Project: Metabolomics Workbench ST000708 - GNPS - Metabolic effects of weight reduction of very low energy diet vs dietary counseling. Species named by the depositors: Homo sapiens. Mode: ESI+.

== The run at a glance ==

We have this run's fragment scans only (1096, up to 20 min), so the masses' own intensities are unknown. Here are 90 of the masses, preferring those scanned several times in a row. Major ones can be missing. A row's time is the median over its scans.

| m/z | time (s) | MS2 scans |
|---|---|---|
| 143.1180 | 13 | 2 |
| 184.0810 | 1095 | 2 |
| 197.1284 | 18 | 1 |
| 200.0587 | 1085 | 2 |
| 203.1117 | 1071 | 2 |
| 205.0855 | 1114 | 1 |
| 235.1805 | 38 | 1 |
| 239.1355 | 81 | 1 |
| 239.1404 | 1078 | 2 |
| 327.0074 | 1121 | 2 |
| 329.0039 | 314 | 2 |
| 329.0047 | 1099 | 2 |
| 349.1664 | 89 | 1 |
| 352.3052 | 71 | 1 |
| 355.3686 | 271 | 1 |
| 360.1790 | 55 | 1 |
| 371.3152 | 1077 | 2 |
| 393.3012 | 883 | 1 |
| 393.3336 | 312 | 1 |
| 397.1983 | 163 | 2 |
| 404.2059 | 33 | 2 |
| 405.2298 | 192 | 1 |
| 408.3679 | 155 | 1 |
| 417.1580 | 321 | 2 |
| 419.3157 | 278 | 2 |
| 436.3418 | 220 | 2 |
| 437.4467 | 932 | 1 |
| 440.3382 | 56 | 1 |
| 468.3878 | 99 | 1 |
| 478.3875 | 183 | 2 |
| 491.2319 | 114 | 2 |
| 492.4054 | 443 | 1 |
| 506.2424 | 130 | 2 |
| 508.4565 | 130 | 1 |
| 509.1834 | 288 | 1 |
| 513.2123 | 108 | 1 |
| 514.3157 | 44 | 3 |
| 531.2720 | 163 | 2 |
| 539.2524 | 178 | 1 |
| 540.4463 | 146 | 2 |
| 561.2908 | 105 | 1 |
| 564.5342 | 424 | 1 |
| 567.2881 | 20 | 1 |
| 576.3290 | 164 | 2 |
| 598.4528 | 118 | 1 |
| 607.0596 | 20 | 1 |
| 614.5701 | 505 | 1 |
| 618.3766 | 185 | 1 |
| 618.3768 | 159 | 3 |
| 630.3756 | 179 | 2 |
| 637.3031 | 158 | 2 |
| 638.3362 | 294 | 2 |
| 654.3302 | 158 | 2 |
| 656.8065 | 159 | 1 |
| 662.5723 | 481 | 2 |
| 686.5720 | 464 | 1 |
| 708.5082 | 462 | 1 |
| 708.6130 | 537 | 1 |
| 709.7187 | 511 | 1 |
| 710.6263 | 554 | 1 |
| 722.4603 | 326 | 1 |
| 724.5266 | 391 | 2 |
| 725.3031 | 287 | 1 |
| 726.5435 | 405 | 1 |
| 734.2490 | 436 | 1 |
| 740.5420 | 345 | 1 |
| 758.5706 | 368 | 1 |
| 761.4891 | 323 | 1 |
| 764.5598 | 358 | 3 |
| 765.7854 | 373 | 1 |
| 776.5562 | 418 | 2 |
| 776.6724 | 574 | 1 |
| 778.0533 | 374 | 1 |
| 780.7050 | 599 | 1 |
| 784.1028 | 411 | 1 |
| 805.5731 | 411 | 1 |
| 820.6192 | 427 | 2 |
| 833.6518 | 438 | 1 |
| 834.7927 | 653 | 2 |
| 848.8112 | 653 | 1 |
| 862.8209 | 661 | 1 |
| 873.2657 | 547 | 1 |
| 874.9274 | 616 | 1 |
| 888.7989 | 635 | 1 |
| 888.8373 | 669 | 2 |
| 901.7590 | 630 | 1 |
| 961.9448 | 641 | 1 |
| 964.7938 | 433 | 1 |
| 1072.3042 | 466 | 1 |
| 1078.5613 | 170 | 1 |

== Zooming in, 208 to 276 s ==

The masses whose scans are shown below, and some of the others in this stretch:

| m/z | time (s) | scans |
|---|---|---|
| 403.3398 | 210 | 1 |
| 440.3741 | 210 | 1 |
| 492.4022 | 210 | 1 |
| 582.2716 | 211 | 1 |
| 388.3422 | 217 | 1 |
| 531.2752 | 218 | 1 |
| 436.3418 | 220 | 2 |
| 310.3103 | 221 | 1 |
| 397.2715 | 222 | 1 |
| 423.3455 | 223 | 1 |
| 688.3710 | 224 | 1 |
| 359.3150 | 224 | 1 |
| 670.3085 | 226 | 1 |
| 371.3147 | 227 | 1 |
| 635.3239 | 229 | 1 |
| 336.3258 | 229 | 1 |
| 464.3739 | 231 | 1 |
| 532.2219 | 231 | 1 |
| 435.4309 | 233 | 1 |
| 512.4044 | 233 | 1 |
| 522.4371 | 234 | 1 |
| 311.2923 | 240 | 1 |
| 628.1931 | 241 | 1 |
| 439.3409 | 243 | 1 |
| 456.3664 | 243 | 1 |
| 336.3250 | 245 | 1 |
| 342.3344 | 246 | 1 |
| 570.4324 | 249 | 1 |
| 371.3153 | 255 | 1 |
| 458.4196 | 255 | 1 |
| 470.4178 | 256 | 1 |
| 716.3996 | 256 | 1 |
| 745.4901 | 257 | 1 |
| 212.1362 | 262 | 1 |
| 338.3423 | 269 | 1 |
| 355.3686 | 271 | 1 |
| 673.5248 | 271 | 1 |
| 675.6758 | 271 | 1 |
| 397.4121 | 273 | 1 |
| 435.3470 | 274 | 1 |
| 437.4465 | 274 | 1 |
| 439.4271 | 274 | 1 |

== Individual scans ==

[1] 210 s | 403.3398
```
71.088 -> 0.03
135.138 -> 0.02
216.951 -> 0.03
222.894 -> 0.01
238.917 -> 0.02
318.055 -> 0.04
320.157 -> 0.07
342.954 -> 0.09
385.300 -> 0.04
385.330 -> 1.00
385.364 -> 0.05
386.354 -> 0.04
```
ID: Ranked ion formulas (unconfirmed): C23H47O5+ 0.89. The first would be C23H46O5 as [M+H]+. Losses from the precursor: H2O to 385.330.

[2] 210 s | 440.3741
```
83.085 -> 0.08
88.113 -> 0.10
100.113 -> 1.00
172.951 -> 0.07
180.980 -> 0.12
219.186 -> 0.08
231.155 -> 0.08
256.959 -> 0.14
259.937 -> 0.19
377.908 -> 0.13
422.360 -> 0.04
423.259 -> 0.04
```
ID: Fragments with one fitting formula: 100.113 C6H14N+, 88.113 C5H14N+, 83.085 C6H11+.

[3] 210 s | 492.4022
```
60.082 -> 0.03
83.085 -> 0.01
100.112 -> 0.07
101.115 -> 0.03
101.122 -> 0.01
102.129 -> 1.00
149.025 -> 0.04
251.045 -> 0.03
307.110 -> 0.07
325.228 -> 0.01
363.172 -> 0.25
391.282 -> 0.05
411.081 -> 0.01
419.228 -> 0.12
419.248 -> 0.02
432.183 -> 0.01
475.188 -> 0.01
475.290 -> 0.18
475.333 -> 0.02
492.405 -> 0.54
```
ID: Ranked ion formulas (unconfirmed): C30H54NO4+ 0.17. Fragments with one fitting formula: 102.129 C6H16N+, 100.112 C6H14N+.

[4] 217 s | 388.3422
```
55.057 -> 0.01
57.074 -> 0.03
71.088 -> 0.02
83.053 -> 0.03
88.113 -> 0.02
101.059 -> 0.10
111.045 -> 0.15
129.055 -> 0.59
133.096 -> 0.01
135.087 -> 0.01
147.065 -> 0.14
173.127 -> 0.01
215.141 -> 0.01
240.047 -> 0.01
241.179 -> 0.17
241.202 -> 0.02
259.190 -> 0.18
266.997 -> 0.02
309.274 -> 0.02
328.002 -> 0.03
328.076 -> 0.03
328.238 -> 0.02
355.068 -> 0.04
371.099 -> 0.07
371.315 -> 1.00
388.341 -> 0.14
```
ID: Likely Di(2-ethylhexyl) adipate, CCCCC(CC)COC(=O)CCCCC(=O)OCC(CC)CCCC (C22H42O4, [M+NH4]+). (p = 0.84). Class: Fatty Acyls.
Possible structures for C22H42O4 [M+NH4]+ (probability):
  0.84 Di(2-ethylhexyl) adipate, CCCCC(CC)COC(=O)CCCCC(=O)OCC(CC)CCCC
  0.07 Dioctyl adipate, CCCCCCCCOC(=O)CCCCC(=O)OCCCCCCCC
  0.09 not listed
Annotated peaks:
  m/z 101.059 C5H9O2+
  m/z 111.045 C6H7O2+
  m/z 129.055 C6H9O3+
  m/z 147.065 C6H11O4+
  m/z 259.190 C14H27O4+ (piece *OC(=O)CCCCC(=O)OCC(CC)CCCC)
  m/z 371.315 C22H43O4+ (NH3 lost)
  m/z 388.341 precursor

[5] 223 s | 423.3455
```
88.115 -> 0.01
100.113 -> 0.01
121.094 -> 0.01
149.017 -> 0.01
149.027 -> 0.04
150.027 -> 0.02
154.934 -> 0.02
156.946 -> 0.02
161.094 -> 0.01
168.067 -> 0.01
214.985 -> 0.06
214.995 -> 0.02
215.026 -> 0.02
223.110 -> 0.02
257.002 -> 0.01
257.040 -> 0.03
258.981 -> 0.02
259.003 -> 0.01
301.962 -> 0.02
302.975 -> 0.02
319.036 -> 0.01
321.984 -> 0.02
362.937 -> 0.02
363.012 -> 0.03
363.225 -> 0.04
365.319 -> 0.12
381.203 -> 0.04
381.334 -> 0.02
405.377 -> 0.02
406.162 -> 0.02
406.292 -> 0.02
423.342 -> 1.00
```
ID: Ion formula probably C24H48NaO4+. Another ion of the same compound would help confirm this.

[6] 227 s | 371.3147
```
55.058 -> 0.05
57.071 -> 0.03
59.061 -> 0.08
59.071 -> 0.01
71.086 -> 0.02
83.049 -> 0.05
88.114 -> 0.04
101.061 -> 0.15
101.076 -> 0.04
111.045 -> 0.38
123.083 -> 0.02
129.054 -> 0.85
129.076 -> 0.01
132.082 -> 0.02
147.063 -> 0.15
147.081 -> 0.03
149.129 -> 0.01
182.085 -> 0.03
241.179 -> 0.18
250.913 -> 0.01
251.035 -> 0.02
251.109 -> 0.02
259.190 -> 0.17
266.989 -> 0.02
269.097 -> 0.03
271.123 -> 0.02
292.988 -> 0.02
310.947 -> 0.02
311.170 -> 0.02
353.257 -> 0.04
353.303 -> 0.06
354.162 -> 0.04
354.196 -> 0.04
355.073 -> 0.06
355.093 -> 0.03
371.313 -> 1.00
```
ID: Level 3: C22H42O4 | [M+H]+ | Di(2-ethylhexyl) adipate or isomer | CCCCC(CC)COC(=O)CCCCC(=O)OCC(CC)CCCC. Compound class: Lipids and lipid-like molecules / Fatty Acyls.
Annotated peaks:
  m/z 71.086 C5H11+
  m/z 83.049 C5H7O+
  m/z 101.061 C5H9O2+
  m/z 111.045 C6H7O2+
  m/z 129.054 C6H9O3+
  m/z 241.179 C14H25O3+ (C8H18O lost)
  m/z 259.190 C14H27O4+ (C8H16 lost)
  m/z 371.313 precursor

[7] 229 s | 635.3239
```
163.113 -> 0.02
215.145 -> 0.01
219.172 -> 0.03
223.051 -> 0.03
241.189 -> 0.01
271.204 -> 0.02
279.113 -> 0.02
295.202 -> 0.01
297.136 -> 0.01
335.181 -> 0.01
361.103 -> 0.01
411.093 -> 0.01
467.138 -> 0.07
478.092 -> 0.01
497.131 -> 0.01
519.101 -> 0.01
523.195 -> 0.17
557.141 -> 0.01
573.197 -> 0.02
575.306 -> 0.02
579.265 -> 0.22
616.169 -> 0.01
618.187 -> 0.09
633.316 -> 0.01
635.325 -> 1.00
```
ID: Losses from the precursor: C4H8 to 579.265. Fragments with one fitting formula: 163.113 C11H15O+.

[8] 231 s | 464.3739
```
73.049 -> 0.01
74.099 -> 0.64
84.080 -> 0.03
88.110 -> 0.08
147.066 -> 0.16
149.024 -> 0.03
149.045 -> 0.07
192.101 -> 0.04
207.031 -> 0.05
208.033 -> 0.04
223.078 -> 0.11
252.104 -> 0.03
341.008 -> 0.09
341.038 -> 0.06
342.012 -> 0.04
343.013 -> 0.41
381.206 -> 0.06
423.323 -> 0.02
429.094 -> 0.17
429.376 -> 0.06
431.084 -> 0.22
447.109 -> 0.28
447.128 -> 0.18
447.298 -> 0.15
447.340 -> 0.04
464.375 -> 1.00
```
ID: Ion formula probably C28H50NO4+. This scan alone may not settle the call. Some main peaks are unassigned, so the spectrum may be mixed.

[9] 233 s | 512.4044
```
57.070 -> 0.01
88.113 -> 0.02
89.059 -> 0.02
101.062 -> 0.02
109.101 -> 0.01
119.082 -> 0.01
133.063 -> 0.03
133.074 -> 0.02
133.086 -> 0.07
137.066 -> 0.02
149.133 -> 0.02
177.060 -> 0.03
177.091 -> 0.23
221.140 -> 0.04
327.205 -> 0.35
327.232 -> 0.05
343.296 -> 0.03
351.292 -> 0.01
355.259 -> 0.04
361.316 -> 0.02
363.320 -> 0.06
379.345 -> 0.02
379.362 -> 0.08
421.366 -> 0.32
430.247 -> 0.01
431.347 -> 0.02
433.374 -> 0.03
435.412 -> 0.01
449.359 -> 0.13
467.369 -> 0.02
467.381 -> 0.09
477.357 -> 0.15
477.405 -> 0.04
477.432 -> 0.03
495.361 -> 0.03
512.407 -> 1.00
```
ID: Ranked ion formulas (unconfirmed): C28H54N3O5+ 0.12. Fragments with one fitting formula: 149.133 C11H17+, 89.059 C4H9O2+, 88.113 C5H14N+.

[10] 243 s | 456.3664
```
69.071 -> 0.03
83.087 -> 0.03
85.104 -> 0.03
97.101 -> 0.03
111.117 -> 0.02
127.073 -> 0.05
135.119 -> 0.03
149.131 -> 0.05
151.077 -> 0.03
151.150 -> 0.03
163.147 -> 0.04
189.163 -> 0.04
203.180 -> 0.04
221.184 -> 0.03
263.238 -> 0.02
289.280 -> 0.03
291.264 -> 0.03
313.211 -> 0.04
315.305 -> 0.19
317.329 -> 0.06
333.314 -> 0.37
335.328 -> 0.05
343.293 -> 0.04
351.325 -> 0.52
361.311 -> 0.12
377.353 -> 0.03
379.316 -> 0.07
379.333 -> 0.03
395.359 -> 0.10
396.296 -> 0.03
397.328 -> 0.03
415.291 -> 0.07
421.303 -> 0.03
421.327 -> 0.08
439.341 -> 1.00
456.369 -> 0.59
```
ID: Ion C26H50NO5+, likely [M+NH4]+ of C26H46O5; structure open. (p = 0.97).
Possible structures for C26H46O5 [M+NH4]+ (probability):
  0.46 CCCCCCCCCCCCCCCCCC=C1CC(CO)(COC(C)=O)OC1=O
  0.54 not listed
Annotated peaks:
  m/z 315.305 C23H39+
  m/z 333.314 C23H41O+ (C3H9NO4 lost)
  m/z 351.325 C23H43O2+ (C3H7NO3 lost)
  m/z 361.311 C24H41O2+
  m/z 439.341 C26H47O5+ (NH3 lost)
  m/z 456.369 precursor

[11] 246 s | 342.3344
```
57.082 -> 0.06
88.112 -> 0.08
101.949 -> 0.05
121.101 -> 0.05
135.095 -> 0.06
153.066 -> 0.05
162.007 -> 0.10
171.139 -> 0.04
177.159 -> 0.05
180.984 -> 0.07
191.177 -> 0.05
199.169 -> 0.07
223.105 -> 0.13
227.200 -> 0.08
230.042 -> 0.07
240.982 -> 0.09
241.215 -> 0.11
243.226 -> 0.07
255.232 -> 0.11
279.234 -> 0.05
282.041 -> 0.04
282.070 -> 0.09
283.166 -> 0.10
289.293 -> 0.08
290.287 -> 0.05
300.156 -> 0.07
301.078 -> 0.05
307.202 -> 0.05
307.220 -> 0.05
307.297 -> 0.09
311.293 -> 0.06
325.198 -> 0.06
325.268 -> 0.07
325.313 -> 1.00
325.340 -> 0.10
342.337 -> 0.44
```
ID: Ion formula probably C21H44NO2+.

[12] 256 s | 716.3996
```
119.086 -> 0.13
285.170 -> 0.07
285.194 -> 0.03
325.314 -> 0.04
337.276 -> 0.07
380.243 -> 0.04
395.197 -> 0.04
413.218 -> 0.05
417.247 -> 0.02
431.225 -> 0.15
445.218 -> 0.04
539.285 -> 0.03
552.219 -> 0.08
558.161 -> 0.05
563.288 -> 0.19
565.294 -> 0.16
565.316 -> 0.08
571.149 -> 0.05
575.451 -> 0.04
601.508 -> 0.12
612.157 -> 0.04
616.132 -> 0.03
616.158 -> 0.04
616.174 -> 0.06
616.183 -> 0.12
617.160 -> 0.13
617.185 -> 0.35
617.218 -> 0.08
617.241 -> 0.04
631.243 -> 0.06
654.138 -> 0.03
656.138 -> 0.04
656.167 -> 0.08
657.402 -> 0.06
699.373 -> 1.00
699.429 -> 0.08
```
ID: Losses from the precursor: NH3 to 699.373. Fragments with one fitting formula: 119.086 C9H11+.

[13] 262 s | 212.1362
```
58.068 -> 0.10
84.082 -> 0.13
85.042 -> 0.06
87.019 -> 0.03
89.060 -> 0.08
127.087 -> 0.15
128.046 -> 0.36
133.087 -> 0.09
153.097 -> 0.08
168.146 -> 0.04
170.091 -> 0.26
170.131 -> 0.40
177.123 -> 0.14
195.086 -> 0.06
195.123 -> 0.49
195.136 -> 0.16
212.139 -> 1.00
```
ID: Fragments with one fitting formula: 89.060 C4H9O2+, 84.082 C5H10N+. Possible markers: 89.060 (polyethylene glycol unit), 84.082 (lysine or pipecolate immonium).

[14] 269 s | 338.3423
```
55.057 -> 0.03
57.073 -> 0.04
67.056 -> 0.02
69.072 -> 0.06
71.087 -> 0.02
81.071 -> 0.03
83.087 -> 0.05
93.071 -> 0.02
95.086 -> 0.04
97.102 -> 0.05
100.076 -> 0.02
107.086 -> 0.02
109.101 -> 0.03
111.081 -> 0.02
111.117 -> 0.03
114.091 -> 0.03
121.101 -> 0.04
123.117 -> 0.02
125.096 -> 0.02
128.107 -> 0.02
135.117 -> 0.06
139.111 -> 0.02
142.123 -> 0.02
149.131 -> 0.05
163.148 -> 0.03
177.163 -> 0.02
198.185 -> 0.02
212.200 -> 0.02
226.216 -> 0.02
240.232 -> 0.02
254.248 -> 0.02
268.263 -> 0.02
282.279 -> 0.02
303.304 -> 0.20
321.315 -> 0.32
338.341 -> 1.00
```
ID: Composition C22H44NO+; not identified further. (p = 1.00). Class: Fatty Acyls.
Annotated peaks:
  m/z 83.087 C6H11+
  m/z 93.071 C7H9+
  m/z 95.086 C7H11+
  m/z 97.102 C7H13+
  m/z 100.076 C5H10NO+
  m/z 107.086 C8H11+
  m/z 109.101 C8H13+
  m/z 111.081 C7H11O+
  m/z 111.117 C8H15+
  m/z 114.091 C6H12NO+
  m/z 121.101 C9H13+
  m/z 123.117 C9H15+
  m/z 125.096 C8H13O+
  m/z 128.107 C7H14NO+
  m/z 135.117 C10H15+
  m/z 139.111 C9H15O+ (C13H29N lost)
  m/z 142.123 C8H16NO+ (C14H28 lost)
  m/z 163.148 C12H19+
  m/z 177.163 C13H21+
  m/z 198.185 C12H24NO+ (C10H20 lost)
  m/z 212.200 C13H26NO+ (C9H18 lost)
  m/z 226.216 C14H28NO+ (C8H16 lost)
  m/z 240.232 C15H30NO+ (C7H14 lost)
  m/z 254.248 C16H32NO+ (C6H12 lost)
  m/z 268.263 C17H34NO+ (C5H10 lost)
  m/z 282.279 C18H36NO+ (C4H8 lost)
  m/z 303.304 C22H39+ (H2O + NH3 lost)
  m/z 321.315 C22H41O+ (NH3 lost)
  m/z 338.341 precursor

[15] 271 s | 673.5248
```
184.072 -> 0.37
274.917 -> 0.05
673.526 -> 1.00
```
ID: Probably SM 32:2;O2, C37H73N2O6P, as [M+H]+. Another ion of the same compound would help confirm this. (p = 0.82).
Annotated peaks:
  m/z 184.072 C5H15NO4P+
  m/z 673.526 precursor

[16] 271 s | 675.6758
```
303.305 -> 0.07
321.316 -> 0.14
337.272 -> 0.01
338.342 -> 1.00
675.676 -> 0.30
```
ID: Composition C44H87N2O2+; not identified further. (p = 0.98). Class: Fatty Acyls.
Annotated peaks:
  m/z 303.305 C22H39+
  m/z 321.316 C22H41O+
  m/z 338.342 C22H44NO+
  m/z 675.676 precursor

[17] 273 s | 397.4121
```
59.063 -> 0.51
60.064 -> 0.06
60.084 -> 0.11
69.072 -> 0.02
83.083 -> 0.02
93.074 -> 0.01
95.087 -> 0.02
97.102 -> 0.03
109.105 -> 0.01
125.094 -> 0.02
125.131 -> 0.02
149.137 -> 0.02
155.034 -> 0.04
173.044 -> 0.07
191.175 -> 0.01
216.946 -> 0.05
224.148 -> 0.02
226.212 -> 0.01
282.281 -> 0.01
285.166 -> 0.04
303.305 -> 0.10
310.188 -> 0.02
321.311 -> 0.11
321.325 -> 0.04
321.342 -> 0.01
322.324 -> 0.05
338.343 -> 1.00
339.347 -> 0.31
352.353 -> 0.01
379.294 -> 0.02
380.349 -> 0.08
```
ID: Ion C25H53N2O+, likely [M]+ of C25H53N2O; structure open.

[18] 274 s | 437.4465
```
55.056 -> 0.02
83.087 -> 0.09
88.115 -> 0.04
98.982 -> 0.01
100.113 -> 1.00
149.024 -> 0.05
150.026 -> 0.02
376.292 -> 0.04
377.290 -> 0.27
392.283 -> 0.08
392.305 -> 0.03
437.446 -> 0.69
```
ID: Ion C28H57N2O+, likely [M+H]+ of C28H56N2O; structure open. (p = 0.96).
Annotated peaks:
  m/z 100.113 C6H14N+
  m/z 437.446 precursor

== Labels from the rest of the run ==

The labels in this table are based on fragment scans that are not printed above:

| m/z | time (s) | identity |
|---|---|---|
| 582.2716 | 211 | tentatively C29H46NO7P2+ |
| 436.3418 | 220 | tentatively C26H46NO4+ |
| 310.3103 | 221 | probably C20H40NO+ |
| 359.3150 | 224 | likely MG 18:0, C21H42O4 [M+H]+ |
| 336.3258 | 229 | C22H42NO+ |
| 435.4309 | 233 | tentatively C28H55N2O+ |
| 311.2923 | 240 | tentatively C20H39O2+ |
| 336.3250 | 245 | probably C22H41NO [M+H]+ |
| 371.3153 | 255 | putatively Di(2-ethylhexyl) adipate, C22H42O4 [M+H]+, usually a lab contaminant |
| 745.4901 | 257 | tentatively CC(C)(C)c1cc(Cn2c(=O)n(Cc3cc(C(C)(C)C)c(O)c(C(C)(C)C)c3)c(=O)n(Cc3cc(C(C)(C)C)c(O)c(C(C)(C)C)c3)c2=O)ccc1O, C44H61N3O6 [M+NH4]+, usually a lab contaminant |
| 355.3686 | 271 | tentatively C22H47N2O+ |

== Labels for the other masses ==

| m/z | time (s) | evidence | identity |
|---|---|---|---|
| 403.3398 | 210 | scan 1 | unknown |
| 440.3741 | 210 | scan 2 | unknown |
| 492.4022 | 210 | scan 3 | unknown |
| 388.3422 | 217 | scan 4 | likely Di(2-ethylhexyl) adipate, C22H42O4 [M+NH4]+, usually a lab contaminant |
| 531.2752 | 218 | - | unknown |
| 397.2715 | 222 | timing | probably [M+K]+ of the molecule that gives 359.3150 (likely MG 18:0) |
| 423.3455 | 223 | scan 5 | tentatively C24H48NaO4+ |
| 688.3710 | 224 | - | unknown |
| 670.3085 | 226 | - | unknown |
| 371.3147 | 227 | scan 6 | tentatively Di(2-ethylhexyl) adipate or an isomer, C22H42O4 [M+H]+, usually a lab contaminant |
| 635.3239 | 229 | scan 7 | unknown |
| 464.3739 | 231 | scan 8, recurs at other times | tentatively C28H50NO4+ (the spectrum may be mixed) (perhaps background, or a peak's tail) |
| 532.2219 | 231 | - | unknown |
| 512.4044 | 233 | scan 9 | unknown |
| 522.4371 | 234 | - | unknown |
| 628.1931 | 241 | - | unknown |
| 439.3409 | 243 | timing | probably [M+H]+ of the molecule that gives 456.3664 (C26H46O5) |
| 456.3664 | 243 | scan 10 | probably C26H46O5 [M+NH4]+ |
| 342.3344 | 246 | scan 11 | tentatively C21H44NO2+ |
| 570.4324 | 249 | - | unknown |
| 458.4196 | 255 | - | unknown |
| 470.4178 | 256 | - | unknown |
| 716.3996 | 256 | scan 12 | unknown |
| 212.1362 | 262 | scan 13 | unknown |
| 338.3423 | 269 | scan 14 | C22H44NO+ |
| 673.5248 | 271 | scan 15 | likely SM 32:2;O2, C37H73N2O6P [M+H]+ |
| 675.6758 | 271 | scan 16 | C44H87N2O2+ |
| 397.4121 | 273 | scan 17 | probably C25H53N2O [M]+ |
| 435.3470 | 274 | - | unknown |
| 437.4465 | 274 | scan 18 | probably C28H56N2O [M+H]+ |
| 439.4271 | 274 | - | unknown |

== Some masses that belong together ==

- At 224 s, 2 masses probably come from one molecule, likely MG 18:0 (C21H42O4): 359.3150 [M+H]+ and 397.2715 [M+K]+.
- At 243 s, 2 masses probably come from one molecule, C26H46O5: 456.3664 [M+NH4]+ and 439.3409 [M+H]+.